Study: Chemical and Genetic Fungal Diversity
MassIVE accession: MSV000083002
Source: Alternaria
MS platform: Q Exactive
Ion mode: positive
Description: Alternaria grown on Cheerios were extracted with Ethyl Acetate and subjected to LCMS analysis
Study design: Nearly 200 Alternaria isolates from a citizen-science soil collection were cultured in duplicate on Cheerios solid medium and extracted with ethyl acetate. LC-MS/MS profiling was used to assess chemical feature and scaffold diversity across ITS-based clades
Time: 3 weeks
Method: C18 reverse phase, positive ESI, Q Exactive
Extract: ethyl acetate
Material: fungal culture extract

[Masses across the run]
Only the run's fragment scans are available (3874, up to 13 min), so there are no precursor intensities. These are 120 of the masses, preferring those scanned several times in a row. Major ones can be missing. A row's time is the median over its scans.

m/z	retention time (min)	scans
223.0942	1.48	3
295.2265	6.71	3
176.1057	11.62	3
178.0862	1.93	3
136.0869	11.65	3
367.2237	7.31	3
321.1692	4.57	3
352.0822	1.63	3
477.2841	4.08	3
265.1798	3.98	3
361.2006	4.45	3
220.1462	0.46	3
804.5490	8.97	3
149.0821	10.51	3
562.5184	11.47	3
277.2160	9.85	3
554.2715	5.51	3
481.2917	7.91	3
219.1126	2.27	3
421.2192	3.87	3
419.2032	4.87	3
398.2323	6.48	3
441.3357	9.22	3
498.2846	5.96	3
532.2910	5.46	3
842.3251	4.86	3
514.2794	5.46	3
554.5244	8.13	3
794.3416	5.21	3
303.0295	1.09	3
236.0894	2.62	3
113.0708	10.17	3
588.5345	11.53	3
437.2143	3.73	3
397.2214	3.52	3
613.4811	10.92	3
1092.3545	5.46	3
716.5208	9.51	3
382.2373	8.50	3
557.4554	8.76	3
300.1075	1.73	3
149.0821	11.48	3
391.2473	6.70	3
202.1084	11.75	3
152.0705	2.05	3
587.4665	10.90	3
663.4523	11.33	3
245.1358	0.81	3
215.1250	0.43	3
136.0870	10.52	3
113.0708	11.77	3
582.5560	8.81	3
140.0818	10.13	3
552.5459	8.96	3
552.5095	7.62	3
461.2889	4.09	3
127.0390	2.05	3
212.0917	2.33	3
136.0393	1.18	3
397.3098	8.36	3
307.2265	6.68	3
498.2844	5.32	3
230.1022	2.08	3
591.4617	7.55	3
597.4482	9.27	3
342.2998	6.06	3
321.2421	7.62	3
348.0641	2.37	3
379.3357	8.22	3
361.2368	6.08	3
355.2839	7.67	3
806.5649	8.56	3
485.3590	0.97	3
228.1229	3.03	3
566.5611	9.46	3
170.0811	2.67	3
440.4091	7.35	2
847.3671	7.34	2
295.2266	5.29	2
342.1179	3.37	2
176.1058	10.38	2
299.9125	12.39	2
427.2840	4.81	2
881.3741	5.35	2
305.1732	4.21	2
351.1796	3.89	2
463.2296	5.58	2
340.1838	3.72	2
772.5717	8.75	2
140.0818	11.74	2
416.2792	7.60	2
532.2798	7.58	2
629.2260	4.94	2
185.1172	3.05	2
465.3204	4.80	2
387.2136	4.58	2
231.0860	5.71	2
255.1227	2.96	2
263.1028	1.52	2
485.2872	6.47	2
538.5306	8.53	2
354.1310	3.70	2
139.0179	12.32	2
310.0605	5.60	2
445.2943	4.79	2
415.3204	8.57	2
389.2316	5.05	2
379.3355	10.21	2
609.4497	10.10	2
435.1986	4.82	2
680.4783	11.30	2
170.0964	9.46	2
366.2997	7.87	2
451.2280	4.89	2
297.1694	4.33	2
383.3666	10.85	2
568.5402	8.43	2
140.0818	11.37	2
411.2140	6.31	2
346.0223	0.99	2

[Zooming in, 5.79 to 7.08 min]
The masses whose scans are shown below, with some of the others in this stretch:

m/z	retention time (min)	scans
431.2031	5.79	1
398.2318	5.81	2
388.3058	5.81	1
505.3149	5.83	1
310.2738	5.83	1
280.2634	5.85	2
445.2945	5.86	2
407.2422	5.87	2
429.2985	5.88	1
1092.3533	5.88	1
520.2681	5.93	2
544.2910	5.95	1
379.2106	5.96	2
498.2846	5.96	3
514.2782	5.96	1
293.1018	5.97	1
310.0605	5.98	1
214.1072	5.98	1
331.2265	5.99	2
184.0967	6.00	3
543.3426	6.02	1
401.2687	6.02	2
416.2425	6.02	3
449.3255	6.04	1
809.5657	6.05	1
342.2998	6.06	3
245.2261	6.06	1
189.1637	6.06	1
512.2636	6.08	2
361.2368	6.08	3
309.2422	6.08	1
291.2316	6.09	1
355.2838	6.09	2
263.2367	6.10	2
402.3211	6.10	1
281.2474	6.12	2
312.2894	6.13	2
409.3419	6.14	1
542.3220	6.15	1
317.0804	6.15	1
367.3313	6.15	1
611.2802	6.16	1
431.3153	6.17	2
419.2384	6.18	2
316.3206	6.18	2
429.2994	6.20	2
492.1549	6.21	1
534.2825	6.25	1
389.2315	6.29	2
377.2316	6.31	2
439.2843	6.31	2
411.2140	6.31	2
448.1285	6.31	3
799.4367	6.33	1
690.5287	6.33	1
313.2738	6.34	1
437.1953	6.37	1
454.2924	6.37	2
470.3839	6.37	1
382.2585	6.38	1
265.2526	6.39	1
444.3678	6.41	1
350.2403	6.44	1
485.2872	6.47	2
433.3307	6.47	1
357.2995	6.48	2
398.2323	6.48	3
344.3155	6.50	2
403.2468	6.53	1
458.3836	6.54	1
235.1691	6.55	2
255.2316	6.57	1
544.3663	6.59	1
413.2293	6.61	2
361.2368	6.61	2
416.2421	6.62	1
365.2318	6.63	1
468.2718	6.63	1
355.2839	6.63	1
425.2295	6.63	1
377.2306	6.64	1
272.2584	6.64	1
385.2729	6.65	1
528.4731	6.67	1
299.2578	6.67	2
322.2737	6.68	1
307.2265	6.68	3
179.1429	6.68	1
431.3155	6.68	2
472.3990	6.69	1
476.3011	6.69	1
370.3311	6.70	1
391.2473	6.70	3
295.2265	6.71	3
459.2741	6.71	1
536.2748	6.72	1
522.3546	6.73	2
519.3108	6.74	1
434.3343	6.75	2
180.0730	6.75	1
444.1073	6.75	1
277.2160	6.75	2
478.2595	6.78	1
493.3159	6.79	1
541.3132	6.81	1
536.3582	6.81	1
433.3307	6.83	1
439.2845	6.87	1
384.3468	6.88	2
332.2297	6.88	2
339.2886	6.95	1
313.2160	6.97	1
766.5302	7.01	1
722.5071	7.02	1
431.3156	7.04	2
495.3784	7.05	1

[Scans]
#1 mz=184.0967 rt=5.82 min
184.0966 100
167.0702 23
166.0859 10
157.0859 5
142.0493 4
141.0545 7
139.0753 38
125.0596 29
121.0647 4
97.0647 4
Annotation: Ion C9H14NO3+, likely [M+H]+ of C9H13NO3; structure open. Estimated probability 0.92.
Fragment ions:
  m/z 97.0647 C6H9O+
  m/z 121.0647 C8H9O+
  m/z 125.0596 C7H9O2+
  m/z 139.0753 C8H11O2+
  m/z 141.0545 C7H9O3+
  m/z 142.0493 C6H8NO3+
  m/z 157.0859 C8H13O3+
  m/z 166.0859 C9H12NO2+
  m/z 167.0702 C9H11O3+
  m/z 184.0966 precursor
Chance of each structure for C9H13NO3 [M+H]+:
  3-Aipta, CC(=O)C1=C(O)C(C(C)C)NC1=O, p=15%
  none of these, p=85%

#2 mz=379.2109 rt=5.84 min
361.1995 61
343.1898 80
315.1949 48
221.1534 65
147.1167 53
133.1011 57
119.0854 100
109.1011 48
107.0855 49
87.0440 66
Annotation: Ion formula C21H31O6+; adduct and structure open. Estimated probability 1.00.
Fragment ions:
  m/z 87.0440 C4H7O2+
  m/z 107.0855 C8H11+
  m/z 109.1011 C8H13+
  m/z 119.0854 C9H11+
  m/z 147.1167 C11H15+
  m/z 221.1534 C14H21O2+
  m/z 315.1949 C20H27O3+
  m/z 343.1898 C21H27O4+
  m/z 361.1995 C21H29O5+

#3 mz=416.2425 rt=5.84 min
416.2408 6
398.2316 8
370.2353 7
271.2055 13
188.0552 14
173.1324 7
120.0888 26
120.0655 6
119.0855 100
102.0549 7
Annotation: Ion C24H34NO5+, likely [M+H]+ of C24H33NO5; structure open. Estimated probability 0.90.
Fragment ions:
  m/z 102.0549 C4H8NO2+
  m/z 119.0855 C9H11+
  m/z 120.0655 C4H10NO3+
  m/z 173.1324 C13H17+
  m/z 188.0552 C7H10NO5+
  m/z 271.2055 C19H27O+
  m/z 398.2316 C24H32NO4+
  m/z 416.2408 precursor

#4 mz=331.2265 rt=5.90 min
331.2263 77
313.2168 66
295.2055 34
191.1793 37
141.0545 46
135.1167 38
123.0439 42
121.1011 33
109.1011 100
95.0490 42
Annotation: Ion C21H31O3+, likely [M+H]+ of C21H30O3; structure open. Estimated probability 0.89.
Fragment ions:
  m/z 95.0490 C6H7O+
  m/z 109.1011 C8H13+
  m/z 123.0439 C7H7O2+
  m/z 135.1167 C10H15+
  m/z 141.0545 C7H9O3+
  m/z 191.1793 C14H23+
  m/z 295.2055 C21H27O+
  m/z 313.2168 C21H29O2+
  m/z 331.2263 precursor

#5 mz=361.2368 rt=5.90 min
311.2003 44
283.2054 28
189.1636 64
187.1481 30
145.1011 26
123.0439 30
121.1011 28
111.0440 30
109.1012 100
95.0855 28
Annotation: Ion formula C22H33O4+; adduct and structure open. Estimated probability 1.00.
Fragment ions:
  m/z 95.0855 C7H11+
  m/z 109.1012 C8H13+
  m/z 111.0440 C6H7O2+
  m/z 123.0439 C7H7O2+
  m/z 145.1011 C11H13+
  m/z 187.1481 C14H19+
  m/z 189.1636 C14H21+
  m/z 283.2054 C20H27O+
  m/z 311.2003 C21H27O2+

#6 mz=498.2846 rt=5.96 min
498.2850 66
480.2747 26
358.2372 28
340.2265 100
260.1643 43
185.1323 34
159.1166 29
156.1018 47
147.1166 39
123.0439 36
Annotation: Ion formula C29H40NO6+; adduct and structure open. Estimated probability 0.98.
Fragment ions:
  m/z 123.0439 C7H7O2+
  m/z 147.1166 C11H15+
  m/z 156.1018 C8H14NO2+
  m/z 159.1166 C12H15+
  m/z 185.1323 C14H17+
  m/z 260.1643 C16H22NO2+
  m/z 340.2265 C22H30NO2+
  m/z 358.2372 C22H32NO3+
  m/z 480.2747 C29H38NO5+
  m/z 498.2850 precursor

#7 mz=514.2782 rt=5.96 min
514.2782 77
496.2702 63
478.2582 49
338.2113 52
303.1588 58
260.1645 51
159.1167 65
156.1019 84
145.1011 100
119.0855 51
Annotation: Ion formula C29H40NO7+; adduct and structure open. Estimated probability 0.98.
Fragment ions:
  m/z 119.0855 C9H11+
  m/z 145.1011 C11H13+
  m/z 156.1019 C8H14NO2+
  m/z 159.1167 C12H15+
  m/z 260.1645 C16H22NO2+
  m/z 303.1588 C18H23O4+
  m/z 338.2113 C22H28NO2+
  m/z 478.2582 C29H36NO5+
  m/z 496.2702 C29H38NO6+
  m/z 514.2782 precursor

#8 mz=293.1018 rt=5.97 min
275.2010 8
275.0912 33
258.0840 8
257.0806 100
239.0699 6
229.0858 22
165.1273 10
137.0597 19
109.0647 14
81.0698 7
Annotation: Tentative: Altenuene (C15H16O6, [M+H]+), COc1cc(O)c2c(c1)C1=CC(O)C(O)CC1(C)OC2=O, or a close isomer.
Fragment ions:
  m/z 229.0858 C14H13O3+
  m/z 239.0699 C15H11O3+
  m/z 257.0806 C15H13O4+
  m/z 275.0912 C15H15O5+

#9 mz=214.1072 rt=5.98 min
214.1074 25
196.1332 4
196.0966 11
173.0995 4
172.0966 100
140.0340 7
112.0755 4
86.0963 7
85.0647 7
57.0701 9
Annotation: Ion C10H16NO4+, likely [M+H]+ of C10H15NO4; structure open. Estimated probability 0.70.
Fragment ions:
  m/z 57.0701 C4H9+
  m/z 85.0647 C5H9O+
  m/z 86.0963 C5H12N+
  m/z 140.0340 C6H6NO3+
  m/z 172.0966 C8H14NO3+
  m/z 196.0966 C10H14NO3+
  m/z 214.1074 precursor

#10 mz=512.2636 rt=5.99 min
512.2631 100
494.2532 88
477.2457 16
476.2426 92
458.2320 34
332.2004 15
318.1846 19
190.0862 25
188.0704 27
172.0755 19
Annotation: Ion formula C29H38NO7+; adduct and structure open. Estimated probability 0.97.
Fragment ions:
  m/z 172.0755 C11H10NO+
  m/z 188.0704 C11H10NO2+
  m/z 190.0862 C11H12NO2+
  m/z 318.1846 C22H24NO+
  m/z 332.2004 C23H26NO+
  m/z 458.2320 C29H32NO4+
  m/z 476.2426 C29H34NO5+
  m/z 494.2532 C29H36NO6+
  m/z 512.2631 precursor

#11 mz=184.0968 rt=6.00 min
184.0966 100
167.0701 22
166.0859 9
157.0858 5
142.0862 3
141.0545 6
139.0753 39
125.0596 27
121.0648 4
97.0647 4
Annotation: Ion C9H14NO3+, likely [M+H]+ of C9H13NO3; structure open. Estimated probability 0.92.
Fragment ions:
  m/z 97.0647 C6H9O+
  m/z 121.0648 C8H9O+
  m/z 125.0596 C7H9O2+
  m/z 139.0753 C8H11O2+
  m/z 141.0545 C7H9O3+
  m/z 142.0862 C7H12NO2+
  m/z 157.0858 C8H13O3+
  m/z 166.0859 C9H12NO2+
  m/z 167.0701 C9H11O3+
  m/z 184.0966 precursor
Chance of each structure for C9H13NO3 [M+H]+:
  3-Aipta, CC(=O)C1=C(O)C(C(C)C)NC1=O, p=15%
  none of these, p=85%

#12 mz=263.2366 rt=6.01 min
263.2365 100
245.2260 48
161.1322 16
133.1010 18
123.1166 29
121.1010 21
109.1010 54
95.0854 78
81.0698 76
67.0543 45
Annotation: Ion formula C18H31O+; adduct and structure open. Estimated probability 1.00.
Fragment ions:
  m/z 67.0543 C5H7+
  m/z 81.0698 C6H9+
  m/z 95.0854 C7H11+
  m/z 109.1010 C8H13+
  m/z 123.1166 C9H15+
  m/z 161.1322 C12H17+
  m/z 245.2260 C18H29+
  m/z 263.2365 precursor

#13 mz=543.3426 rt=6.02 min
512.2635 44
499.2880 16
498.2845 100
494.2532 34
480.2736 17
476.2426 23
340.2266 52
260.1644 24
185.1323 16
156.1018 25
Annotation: Losses from the precursor: C2H7N to 498.2845. Fragments with one fitting formula: 156.1018 C8H14NO2+.

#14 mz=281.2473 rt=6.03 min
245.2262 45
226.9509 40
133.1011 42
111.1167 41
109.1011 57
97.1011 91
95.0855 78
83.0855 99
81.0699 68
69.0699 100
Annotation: Ion formula C18H33O2+; adduct and structure open. Estimated probability 1.00. Class: Fatty Acyls.
Fragment ions:
  m/z 69.0699 C5H9+
  m/z 81.0699 C6H9+
  m/z 83.0855 C6H11+
  m/z 95.0855 C7H11+
  m/z 97.1011 C7H13+
  m/z 109.1011 C8H13+
  m/z 111.1167 C8H15+
  m/z 245.2262 C18H29+

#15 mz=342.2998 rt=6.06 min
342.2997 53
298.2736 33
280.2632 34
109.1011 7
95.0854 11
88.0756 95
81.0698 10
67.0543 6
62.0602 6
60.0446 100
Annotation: Tentative composition C20H40NO3+. Estimated probability 0.81.
Fragment ions:
  m/z 60.0446 C2H6NO+
  m/z 62.0602 C2H8NO+
  m/z 67.0543 C5H7+
  m/z 81.0698 C6H9+
  m/z 88.0756 C4H10NO+
  m/z 95.0854 C7H11+
  m/z 109.1011 C8H13+
  m/z 280.2632 C18H34NO+
  m/z 298.2736 C18H36NO2+
  m/z 342.2997 precursor

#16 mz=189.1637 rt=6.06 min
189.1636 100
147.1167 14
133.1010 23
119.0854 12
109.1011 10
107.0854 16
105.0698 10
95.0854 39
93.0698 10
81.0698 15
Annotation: Ion formula C14H21+; adduct and structure open. Estimated probability 1.00.
Fragment ions:
  m/z 81.0698 C6H9+
  m/z 93.0698 C7H9+
  m/z 95.0854 C7H11+
  m/z 105.0698 C8H9+
  m/z 107.0854 C8H11+
  m/z 109.1011 C8H13+
  m/z 119.0854 C9H11+
  m/z 147.1167 C11H15+
  m/z 189.1636 precursor

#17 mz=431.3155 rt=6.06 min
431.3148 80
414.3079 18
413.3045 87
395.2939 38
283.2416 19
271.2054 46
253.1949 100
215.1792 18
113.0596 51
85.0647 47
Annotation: Tentative composition C27H43O4+. Estimated probability 0.81. Class: Steroids and steroid derivatives.
Fragment ions:
  m/z 85.0647 C5H9O+
  m/z 113.0596 C6H9O2+
  m/z 215.1792 C16H23+
  m/z 253.1949 C19H25+
  m/z 271.2054 C19H27O+
  m/z 283.2416 C21H31+
  m/z 395.2939 C27H39O2+
  m/z 413.3045 C27H41O3+
  m/z 431.3148 precursor

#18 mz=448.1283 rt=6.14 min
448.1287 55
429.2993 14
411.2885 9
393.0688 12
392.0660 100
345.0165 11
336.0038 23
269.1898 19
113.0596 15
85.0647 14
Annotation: Reads as metal adduct ion. Estimated probability 0.50.

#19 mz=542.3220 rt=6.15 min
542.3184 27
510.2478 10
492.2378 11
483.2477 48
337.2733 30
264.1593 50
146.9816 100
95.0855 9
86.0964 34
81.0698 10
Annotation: Likely the lipid LPC 18:2 (C26H50NO7P, [M+Na]+). Estimated probability 0.81.
Fragment ions:
  m/z 81.0698 C6H9+
  m/z 86.0964 C5H12N+
  m/z 95.0855 C7H11+
  m/z 146.9816 C2H5NaO4P+
  m/z 264.1593 C15H22NO3+
  m/z 337.2733 C21H37O3+
  m/z 483.2477 C23H41NaO7P+
  m/z 542.3184 precursor

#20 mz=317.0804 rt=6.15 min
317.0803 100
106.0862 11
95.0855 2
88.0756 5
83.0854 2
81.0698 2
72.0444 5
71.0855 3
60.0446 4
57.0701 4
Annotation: Ranked ion formulas (unconfirmed): C12H17N2O6S+, score 0.77. The first would be C12H16N2O6S as [M+H]+. Assuming C12H17N2O6S+: assigned product ions: 106.0862 C4H12NO2+, 95.0855 C7H11+, 88.0756 C4H10NO+, 83.0854 C6H11+, 81.0698 C6H9+, 72.0444 C3H6NO+, 71.0855 C5H11+, 60.0446 C2H6NO+, 57.0701 C4H9+.

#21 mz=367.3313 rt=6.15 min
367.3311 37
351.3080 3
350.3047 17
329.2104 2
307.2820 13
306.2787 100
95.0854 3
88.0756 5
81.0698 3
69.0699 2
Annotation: Ion C22H43N2O2+, likely [M+H]+ of C22H42N2O2; structure open. Estimated probability 0.98. Class: Carboximidic acids and derivatives.
Fragment ions:
  m/z 88.0756 C4H10NO+
  m/z 306.2787 C20H36NO+
  m/z 350.3047 C22H40NO2+
  m/z 367.3311 precursor
Chance of each structure for C22H42N2O2 [M+H]+:
  N-[2-(2-hydroxyethylamino)ethyl]octadeca-9,12-dienamide, CCCCCC=CCC=CCCCCCCCC(=O)NCCNCCO, p=50%
  none of these, p=50%

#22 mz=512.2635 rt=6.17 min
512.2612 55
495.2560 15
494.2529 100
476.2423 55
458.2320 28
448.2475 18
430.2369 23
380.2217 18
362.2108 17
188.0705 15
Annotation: Ion formula C29H38NO7+; adduct and structure open. Estimated probability 0.97.
Fragment ions:
  m/z 188.0705 C11H10NO2+
  m/z 362.2108 C24H28NO2+
  m/z 380.2217 C24H30NO3+
  m/z 430.2369 C28H32NO3+
  m/z 448.2475 C28H34NO4+
  m/z 458.2320 C29H32NO4+
  m/z 476.2423 C29H34NO5+
  m/z 494.2529 C29H36NO6+
  m/z 512.2612 precursor

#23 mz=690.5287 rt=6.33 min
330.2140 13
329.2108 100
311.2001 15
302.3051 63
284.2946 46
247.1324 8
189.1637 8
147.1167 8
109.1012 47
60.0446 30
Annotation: Ranked ion formulas (unconfirmed): C41H72NO7+, score 0.72. The first would be C41H71NO7 as [M+H]+. Assuming C41H72NO7+: fragments: 329.2108 C21H29O3+, 311.2001 C21H27O2+, 302.3051 C18H40NO2+, 284.2946 C18H38NO+, 247.1324 C15H19O3+, 189.1637 C14H21+, 147.1167 C11H15+, 109.1012 C8H13+, 60.0446 C2H6NO+.

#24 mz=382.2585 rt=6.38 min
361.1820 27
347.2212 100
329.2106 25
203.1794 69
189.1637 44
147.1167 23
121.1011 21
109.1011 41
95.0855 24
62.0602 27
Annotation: Ion formula C21H36NO5+; adduct and structure open. Estimated probability 0.98.
Fragment ions:
  m/z 95.0855 C7H11+
  m/z 109.1011 C8H13+
  m/z 147.1167 C11H15+
  m/z 189.1637 C14H21+
  m/z 203.1794 C15H23+
  m/z 329.2106 C21H29O3+
  m/z 347.2212 C21H31O4+

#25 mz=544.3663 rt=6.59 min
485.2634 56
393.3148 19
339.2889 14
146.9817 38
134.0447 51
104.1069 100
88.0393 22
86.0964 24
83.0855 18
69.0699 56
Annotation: Fragments with one fitting formula: 104.1069 C5H14NO+, 88.0393 C3H6NO2+, 86.0964 C5H12N+, 83.0855 C6H11+, 69.0699 C5H9+.

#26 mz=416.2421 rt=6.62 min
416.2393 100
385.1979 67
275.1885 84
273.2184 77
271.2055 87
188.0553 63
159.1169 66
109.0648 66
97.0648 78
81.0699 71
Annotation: Tentative composition C24H34NO5+. Estimated probability 0.84.
Fragment ions:
  m/z 81.0699 C6H9+
  m/z 97.0648 C6H9O+
  m/z 109.0648 C7H9O+
  m/z 159.1169 C12H15+
  m/z 188.0553 C7H10NO5+
  m/z 271.2055 C19H27O+
  m/z 275.1885 C17H25NO2+•
  m/z 416.2393 precursor

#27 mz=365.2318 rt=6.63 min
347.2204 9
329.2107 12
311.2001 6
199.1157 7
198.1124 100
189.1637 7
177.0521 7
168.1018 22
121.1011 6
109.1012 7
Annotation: Ion C21H33O5+, likely [M+H]+ of C21H32O5; structure open. Much of the strong signal is not assigned to this ion.

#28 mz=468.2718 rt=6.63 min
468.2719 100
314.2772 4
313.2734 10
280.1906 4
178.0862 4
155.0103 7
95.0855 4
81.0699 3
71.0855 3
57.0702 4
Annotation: Ion C26H39NNaO5+, likely [M+Na]+ of C26H39NO5; structure open. A better scan would help confirm this. Estimated probability 0.87.
Fragment ions:
  m/z 57.0702 C4H9+
  m/z 71.0855 C5H11+
  m/z 81.0699 C6H9+
  m/z 95.0855 C7H11+
  m/z 178.0862 C10H12NO2+
  m/z 280.1906 C16H26NO3+
  m/z 468.2719 precursor

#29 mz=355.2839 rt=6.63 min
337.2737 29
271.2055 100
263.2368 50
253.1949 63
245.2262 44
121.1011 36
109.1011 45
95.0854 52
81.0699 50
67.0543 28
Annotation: Ion C21H39O4+, likely [M+H]+ of C21H38O4; structure open. Estimated probability 0.96.
Fragment ions:
  m/z 67.0543 C5H7+
  m/z 81.0699 C6H9+
  m/z 95.0854 C7H11+
  m/z 109.1011 C8H13+
  m/z 245.2262 C18H29+
  m/z 253.1949 C19H25+
  m/z 263.2368 C18H31O+
  m/z 271.2055 C19H27O+
  m/z 337.2737 C21H37O3+

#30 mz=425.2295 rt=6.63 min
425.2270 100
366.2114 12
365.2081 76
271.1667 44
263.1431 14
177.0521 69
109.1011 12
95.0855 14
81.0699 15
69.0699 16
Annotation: Ranked ion formulas (unconfirmed): C24H34NaO5+, score 0.10. Losses from the precursor: C2H4O2 to 365.2081. Fragments with one fitting formula: 109.1011 C8H13+, 95.0855 C7H11+, 81.0699 C6H9+, 69.0699 C5H9+.

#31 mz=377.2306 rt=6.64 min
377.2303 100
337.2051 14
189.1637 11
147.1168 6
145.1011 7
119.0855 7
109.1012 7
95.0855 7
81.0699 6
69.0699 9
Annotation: Ion C20H34NaO5+, likely [M+Na]+ of C20H34O5; structure open. A better scan would help confirm this. Estimated probability 0.71.
Fragment ions:
  m/z 69.0699 C5H9+
  m/z 81.0699 C6H9+
  m/z 95.0855 C7H11+
  m/z 109.1012 C8H13+
  m/z 119.0855 C9H11+
  m/z 145.1011 C11H13+
  m/z 147.1168 C11H15+
  m/z 189.1637 C14H21+
  m/z 377.2303 precursor

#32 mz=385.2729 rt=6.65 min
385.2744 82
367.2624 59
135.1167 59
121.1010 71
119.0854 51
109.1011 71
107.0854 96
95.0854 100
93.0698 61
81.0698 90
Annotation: C25H38O4, seen as [M+H-H2O]+. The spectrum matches terpestacin, CC1=CCC2(C)C(=O)C(O)=C(C(C)CO)C2CC=C(C)C(O)CCC(C)=CCC1 (MSI level 2).
Fragment ions:
  m/z 81.0698 C6H9+
  m/z 93.0698 C7H9+
  m/z 95.0854 C7H11+
  m/z 107.0854 C8H11+
  m/z 109.1011 C8H13+
  m/z 119.0854 C9H11+
  m/z 135.1167 C10H15+
  m/z 367.2624 C25H35O2+
  m/z 385.2744 precursor

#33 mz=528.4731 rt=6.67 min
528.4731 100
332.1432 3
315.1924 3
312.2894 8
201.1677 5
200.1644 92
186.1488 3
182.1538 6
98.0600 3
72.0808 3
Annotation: Tentative composition C30H62N3O4+. Estimated probability 0.58.
Fragment ions:
  m/z 182.1538 C11H20NO+
  m/z 200.1644 C11H22NO2+
  m/z 312.2894 C19H38NO2+
  m/z 528.4731 precursor

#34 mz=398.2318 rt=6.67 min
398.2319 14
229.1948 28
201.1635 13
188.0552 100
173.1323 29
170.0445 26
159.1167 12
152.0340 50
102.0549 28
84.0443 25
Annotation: Ion C24H32NO4+, likely [M+H]+ of C24H31NO4; structure open. Estimated probability 0.94.
Fragment ions:
  m/z 84.0443 C4H6NO+
  m/z 102.0549 C4H8NO2+
  m/z 152.0340 C7H6NO3+
  m/z 159.1167 C12H15+
  m/z 170.0445 C7H8NO4+
  m/z 173.1323 C13H17+
  m/z 201.1635 C15H21+
  m/z 229.1948 C17H25+
  m/z 398.2319 precursor
Chance of each structure for C24H31NO4 [M+H]+:
  Altercrasin E, CC=CC1C=C2C=CC3CC(C)CCC3C2(C)C(=O)C12C(=O)NC(C(C)O)C2=O, p=15%
  CC=CC=CC1C=CC2CC(C)C=CC2C1(C)C(O)=C1C(=O)NC(C(C)O)C1=O (in silico), p=10%
  none of these, p=75%

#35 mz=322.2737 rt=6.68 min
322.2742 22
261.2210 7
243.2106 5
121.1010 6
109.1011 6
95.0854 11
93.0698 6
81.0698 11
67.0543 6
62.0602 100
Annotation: Tentatively the lipid NAE 18:3 (C20H35NO2, [M+H]+). Estimated probability 0.97.
Fragment ions:
  m/z 62.0602 C2H8NO+
  m/z 67.0543 C5H7+
  m/z 81.0698 C6H9+
  m/z 93.0698 C7H9+
  m/z 95.0854 C7H11+
  m/z 109.1011 C8H13+
  m/z 243.2106 C18H27+
  m/z 261.2210 C18H29O+
  m/z 322.2742 precursor

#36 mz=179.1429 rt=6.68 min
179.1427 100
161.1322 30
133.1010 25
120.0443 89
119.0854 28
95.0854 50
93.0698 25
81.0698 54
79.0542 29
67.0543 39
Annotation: Ion formula C12H19O+; adduct and structure open. Estimated probability 1.00.
Fragment ions:
  m/z 67.0543 C5H7+
  m/z 79.0542 C6H7+
  m/z 81.0698 C6H9+
  m/z 93.0698 C7H9+
  m/z 95.0854 C7H11+
  m/z 119.0854 C9H11+
  m/z 161.1322 C12H17+
  m/z 179.1427 precursor

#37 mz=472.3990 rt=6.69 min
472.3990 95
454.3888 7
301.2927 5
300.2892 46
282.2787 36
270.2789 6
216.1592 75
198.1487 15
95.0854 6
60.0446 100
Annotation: Tentatively the lipid Cer 27:1;O4 (C27H53NO5, [M+H]+). Estimated probability 0.68.
Fragment ions:
  m/z 60.0446 C2H6NO+
  m/z 95.0854 C7H11+
  m/z 198.1487 C11H20NO2+
  m/z 216.1592 C11H22NO3+
  m/z 270.2789 C17H36NO+
  m/z 282.2787 C18H36NO+
  m/z 300.2892 C18H38NO2+
  m/z 454.3888 C27H52NO4+
  m/z 472.3990 precursor

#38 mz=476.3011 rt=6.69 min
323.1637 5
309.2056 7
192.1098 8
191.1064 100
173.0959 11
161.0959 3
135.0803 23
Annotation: [M+NH4]+ of C27H38O6, probably CCCCOCCOCC(O)COc1ccc(C(C)(C)c2ccc(OCC3CO3)cc2)cc1. Estimated probability 0.78. Class: Benzene and substituted derivatives.
Fragment ions:
  m/z 135.0803 C9H11O+
  m/z 173.0959 C12H13O+
  m/z 191.1064 C12H15O2+
  m/z 309.2056 C18H29O4+
Chance of each structure for C27H38O6 [M+NH4]+:
  CCCCOCCOCC(O)COc1ccc(C(C)(C)c2ccc(OCC3CO3)cc2)cc1, p=78%
  none of these, p=22%

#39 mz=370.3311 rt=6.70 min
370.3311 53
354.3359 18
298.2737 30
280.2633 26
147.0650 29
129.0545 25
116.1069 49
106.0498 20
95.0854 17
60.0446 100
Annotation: Likely the lipid Cer 22:1;O2 (C22H43NO3, [M+H]+). Estimated probability 0.73.
Fragment ions:
  m/z 60.0446 C2H6NO+
  m/z 95.0854 C7H11+
  m/z 106.0498 C3H8NO3+
  m/z 116.1069 C6H14NO+
  m/z 129.0545 C6H9O3+
  m/z 280.2633 C18H34NO+
  m/z 298.2737 C18H36NO2+
  m/z 370.3311 precursor

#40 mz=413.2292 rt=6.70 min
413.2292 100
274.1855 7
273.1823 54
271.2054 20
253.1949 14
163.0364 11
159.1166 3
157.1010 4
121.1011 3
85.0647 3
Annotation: Ion C23H34NaO5+, likely [M+Na]+ of C23H34O5; structure open. Estimated probability 0.77.
Fragment ions:
  m/z 85.0647 C5H9O+
  m/z 157.1010 C12H13+
  m/z 159.1166 C12H15+
  m/z 163.0364 C7H8NaO3+
  m/z 253.1949 C19H25+
  m/z 271.2054 C19H27O+
  m/z 273.1823 C16H26NaO2+
  m/z 413.2292 precursor

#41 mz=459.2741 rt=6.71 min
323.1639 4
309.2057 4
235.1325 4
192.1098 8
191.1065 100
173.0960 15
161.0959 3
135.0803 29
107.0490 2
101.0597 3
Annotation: Elutes with scan 38, and together they fit one molecule, C27H38O6, as [M+NH4]+ there and [M+H]+ here. [M+H]+ of C27H38O6, probably CCCCOCCOCC(O)COc1ccc(C(C)(C)c2ccc(OCC3CO3)cc2)cc1. Estimated probability 0.71.
Fragment ions:
  m/z 135.0803 C9H11O+
  m/z 173.0960 C12H13O+
  m/z 191.1065 C12H15O2+
  m/z 309.2057 C18H29O4+
Chance of each structure for C27H38O6 [M+H]+:
  CCCCOCCOCC(O)COc1ccc(C(C)(C)c2ccc(OCC3CO3)cc2)cc1, p=71%
  none of these, p=29%

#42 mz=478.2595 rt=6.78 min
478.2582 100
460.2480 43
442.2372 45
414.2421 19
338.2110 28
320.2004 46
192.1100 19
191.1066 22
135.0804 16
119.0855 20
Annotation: Tentative composition C29H36NO5+. Estimated probability 0.86.
Fragment ions:
  m/z 119.0855 C9H11+
  m/z 135.0804 C9H11O+
  m/z 191.1066 C12H15O2+
  m/z 320.2004 C22H26NO+
  m/z 338.2110 C22H28NO2+
  m/z 414.2421 C28H32NO2+
  m/z 442.2372 C29H32NO3+
  m/z 460.2480 C29H34NO4+
  m/z 478.2582 precursor
Chance of each structure for C29H35NO5 [M+H]+:
  Cytochalasin A, C=C1C(C)C2C(Cc3ccccc3)NC(=O)C23OC(=O)C=CC(=O)CCCC(C)CC=CC3C1O, p=12%
  none of these, p=88%

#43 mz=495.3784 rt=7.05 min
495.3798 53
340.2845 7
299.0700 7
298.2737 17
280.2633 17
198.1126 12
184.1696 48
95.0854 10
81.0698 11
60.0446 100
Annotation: Ion C28H51N2O5+, likely [M+H]+ of C28H50N2O5; structure open. Estimated probability 0.76.
Fragment ions:
  m/z 60.0446 C2H6NO+
  m/z 81.0698 C6H9+
  m/z 95.0854 C7H11+
  m/z 184.1696 C11H22NO+
  m/z 198.1126 C10H16NO3+
  m/z 280.2633 C18H34NO+
  m/z 298.2737 C18H36NO2+
  m/z 340.2845 C20H38NO3+
  m/z 495.3798 precursor

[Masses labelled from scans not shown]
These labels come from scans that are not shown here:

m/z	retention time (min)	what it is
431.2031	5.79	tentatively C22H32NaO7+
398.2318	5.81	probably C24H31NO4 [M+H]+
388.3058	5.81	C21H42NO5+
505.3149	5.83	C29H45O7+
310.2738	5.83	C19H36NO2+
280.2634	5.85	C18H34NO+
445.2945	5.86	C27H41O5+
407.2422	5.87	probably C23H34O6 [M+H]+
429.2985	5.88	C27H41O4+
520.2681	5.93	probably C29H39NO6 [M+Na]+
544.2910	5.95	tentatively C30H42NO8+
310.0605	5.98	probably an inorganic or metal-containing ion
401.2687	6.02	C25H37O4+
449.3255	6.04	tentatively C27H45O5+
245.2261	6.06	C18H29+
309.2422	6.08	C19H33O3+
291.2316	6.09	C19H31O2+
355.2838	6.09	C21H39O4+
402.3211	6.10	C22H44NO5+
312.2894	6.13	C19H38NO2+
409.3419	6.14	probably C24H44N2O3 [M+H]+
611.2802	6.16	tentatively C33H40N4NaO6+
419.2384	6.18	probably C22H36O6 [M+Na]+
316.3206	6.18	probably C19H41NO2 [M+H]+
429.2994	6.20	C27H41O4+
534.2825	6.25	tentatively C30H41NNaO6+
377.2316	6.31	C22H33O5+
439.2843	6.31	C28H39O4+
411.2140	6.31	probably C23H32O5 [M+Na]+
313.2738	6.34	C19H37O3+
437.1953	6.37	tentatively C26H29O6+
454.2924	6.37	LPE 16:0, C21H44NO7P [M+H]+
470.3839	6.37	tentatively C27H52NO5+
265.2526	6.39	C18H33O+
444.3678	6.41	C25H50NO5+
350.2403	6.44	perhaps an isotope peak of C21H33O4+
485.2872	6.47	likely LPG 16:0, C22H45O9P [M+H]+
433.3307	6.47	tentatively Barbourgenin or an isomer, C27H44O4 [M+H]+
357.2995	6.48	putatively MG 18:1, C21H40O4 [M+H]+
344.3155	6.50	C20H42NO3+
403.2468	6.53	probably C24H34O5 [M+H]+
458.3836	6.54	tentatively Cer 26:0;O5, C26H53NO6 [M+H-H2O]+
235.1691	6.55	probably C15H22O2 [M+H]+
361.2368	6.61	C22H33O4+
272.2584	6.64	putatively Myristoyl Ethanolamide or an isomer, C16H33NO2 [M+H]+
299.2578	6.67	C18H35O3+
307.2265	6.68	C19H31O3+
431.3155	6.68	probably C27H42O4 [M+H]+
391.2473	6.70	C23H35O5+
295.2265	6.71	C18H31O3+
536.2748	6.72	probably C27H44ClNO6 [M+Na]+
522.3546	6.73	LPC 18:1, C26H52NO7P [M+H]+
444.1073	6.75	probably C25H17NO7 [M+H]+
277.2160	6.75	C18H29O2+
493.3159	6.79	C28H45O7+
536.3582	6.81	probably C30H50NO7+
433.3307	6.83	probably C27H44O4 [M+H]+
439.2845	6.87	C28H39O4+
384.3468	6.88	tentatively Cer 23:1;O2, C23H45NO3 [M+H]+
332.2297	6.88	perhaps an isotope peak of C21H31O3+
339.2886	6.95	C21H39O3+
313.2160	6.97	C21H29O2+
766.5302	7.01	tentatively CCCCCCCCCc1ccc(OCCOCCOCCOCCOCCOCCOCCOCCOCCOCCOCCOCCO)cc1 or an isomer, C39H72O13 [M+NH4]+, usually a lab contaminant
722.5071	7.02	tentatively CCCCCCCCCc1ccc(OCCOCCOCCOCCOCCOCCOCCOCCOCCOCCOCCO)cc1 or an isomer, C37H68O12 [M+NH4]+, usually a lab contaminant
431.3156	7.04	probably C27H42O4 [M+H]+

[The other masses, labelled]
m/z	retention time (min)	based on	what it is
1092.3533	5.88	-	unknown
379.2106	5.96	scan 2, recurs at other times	C21H31O6+ (perhaps background, or a peak's tail)
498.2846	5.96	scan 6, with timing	probably [M+H]+ of the molecule that gives 520.2681 (C29H39NO6)
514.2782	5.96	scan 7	C29H40NO7+
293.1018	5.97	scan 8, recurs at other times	tentatively Altenuene or an isomer, C15H16O6 [M+H]+ (perhaps background, or a peak's tail)
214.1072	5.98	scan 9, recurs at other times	probably C10H15NO4 [M+H]+ (perhaps background, or a peak's tail)
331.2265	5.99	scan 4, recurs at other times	probably C21H30O3 [M+H]+ (perhaps background, or a peak's tail)
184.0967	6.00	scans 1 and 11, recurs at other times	probably C9H13NO3 [M+H]+ (perhaps background, or a peak's tail)
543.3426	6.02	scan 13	unknown
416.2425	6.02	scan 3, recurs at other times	probably C24H33NO5 [M+H]+ (perhaps background, or a peak's tail)
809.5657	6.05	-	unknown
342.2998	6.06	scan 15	tentatively C20H40NO3+
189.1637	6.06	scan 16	C14H21+
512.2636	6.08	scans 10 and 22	C29H38NO7+
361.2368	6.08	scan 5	C22H33O4+
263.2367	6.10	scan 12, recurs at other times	C18H31O+ (perhaps background, or a peak's tail)
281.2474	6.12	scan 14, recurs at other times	C18H33O2+ (perhaps background, or a peak's tail)
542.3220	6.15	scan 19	likely LPC 18:2, C26H50NO7P [M+Na]+
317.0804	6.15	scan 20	unknown
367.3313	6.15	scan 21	probably C22H42N2O2 [M+H]+
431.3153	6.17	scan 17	tentatively C27H43O4+
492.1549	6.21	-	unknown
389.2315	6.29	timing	probably [M+H]+ of the molecule that gives 411.2140 (C23H32O5)
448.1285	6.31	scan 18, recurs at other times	probably a metal adduct ion (perhaps background, or a peak's tail)
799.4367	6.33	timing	probably [2M+Na]+ of the molecule that gives 411.2140 (C23H32O5)
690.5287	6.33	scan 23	unknown
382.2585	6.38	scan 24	C21H36NO5+
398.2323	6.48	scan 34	probably C24H31NO4 [M+H]+
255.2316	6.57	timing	probably [M+H-NH3]+ of the molecule that gives 272.2584 (putatively Myristoyl Ethanolamide or an isomer)
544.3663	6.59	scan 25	unknown
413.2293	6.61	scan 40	probably C23H34O5 [M+Na]+
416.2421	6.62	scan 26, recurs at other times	tentatively C24H34NO5+ (perhaps background, or a peak's tail)
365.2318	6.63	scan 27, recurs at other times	probably C21H32O5 [M+H]+ (the spectrum may be mixed) (perhaps background, or a peak's tail)
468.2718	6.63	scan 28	probably C26H39NO5 [M+Na]+
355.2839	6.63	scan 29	probably C21H38O4 [M+H]+
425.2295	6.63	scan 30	unknown
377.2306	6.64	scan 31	probably C20H34O5 [M+Na]+
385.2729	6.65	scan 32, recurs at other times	putatively terpestacin, C25H38O4 [M+H-H2O]+ (perhaps background, or a peak's tail)
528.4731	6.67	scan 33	tentatively C30H62N3O4+
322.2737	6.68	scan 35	tentatively NAE 18:3, C20H35NO2 [M+H]+
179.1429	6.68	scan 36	C12H19O+
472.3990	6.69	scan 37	tentatively Cer 27:1;O4, C27H53NO5 [M+H]+
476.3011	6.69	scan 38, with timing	probably [M+NH4]+ of the molecule that gives 459.2741 (C27H38O6), usually a lab contaminant
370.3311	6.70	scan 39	likely Cer 22:1;O2, C22H43NO3 [M+H]+
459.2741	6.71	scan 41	likely CCCCOCCOCC(O)COc1ccc(C(C)(C)c2ccc(OCC3CO3)cc2)cc1, C27H38O6 [M+H]+, usually a lab contaminant
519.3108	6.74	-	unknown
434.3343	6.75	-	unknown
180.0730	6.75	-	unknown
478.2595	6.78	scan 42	tentatively C29H36NO5+
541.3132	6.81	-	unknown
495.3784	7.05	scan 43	probably C28H50N2O5 [M+H]+

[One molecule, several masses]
- At 5.93 min, 2 masses probably come from one molecule, C29H39NO6: 520.2681 [M+Na]+ and 498.2846 [M+H]+.
- At 6.31 min, 3 masses probably come from one molecule, C23H32O5: 411.2140 [M+Na]+, 389.2315 [M+H]+ and 799.4367 [2M+Na]+.
- At 6.64 min, 2 masses probably come from one molecule, putatively Myristoyl Ethanolamide or an isomer (C16H33NO2): 272.2584 [M+H]+ and 255.2316 [M+H-NH3]+.
- At 6.71 min, 2 masses probably come from one molecule, likely CCCCOCCOCC(O)COc1ccc(C(C)(C)c2ccc(OCC3CO3)cc2)cc1 (C27H38O6), usually a lab contaminant: 459.2741 [M+H]+ and 476.3011 [M+NH4]+.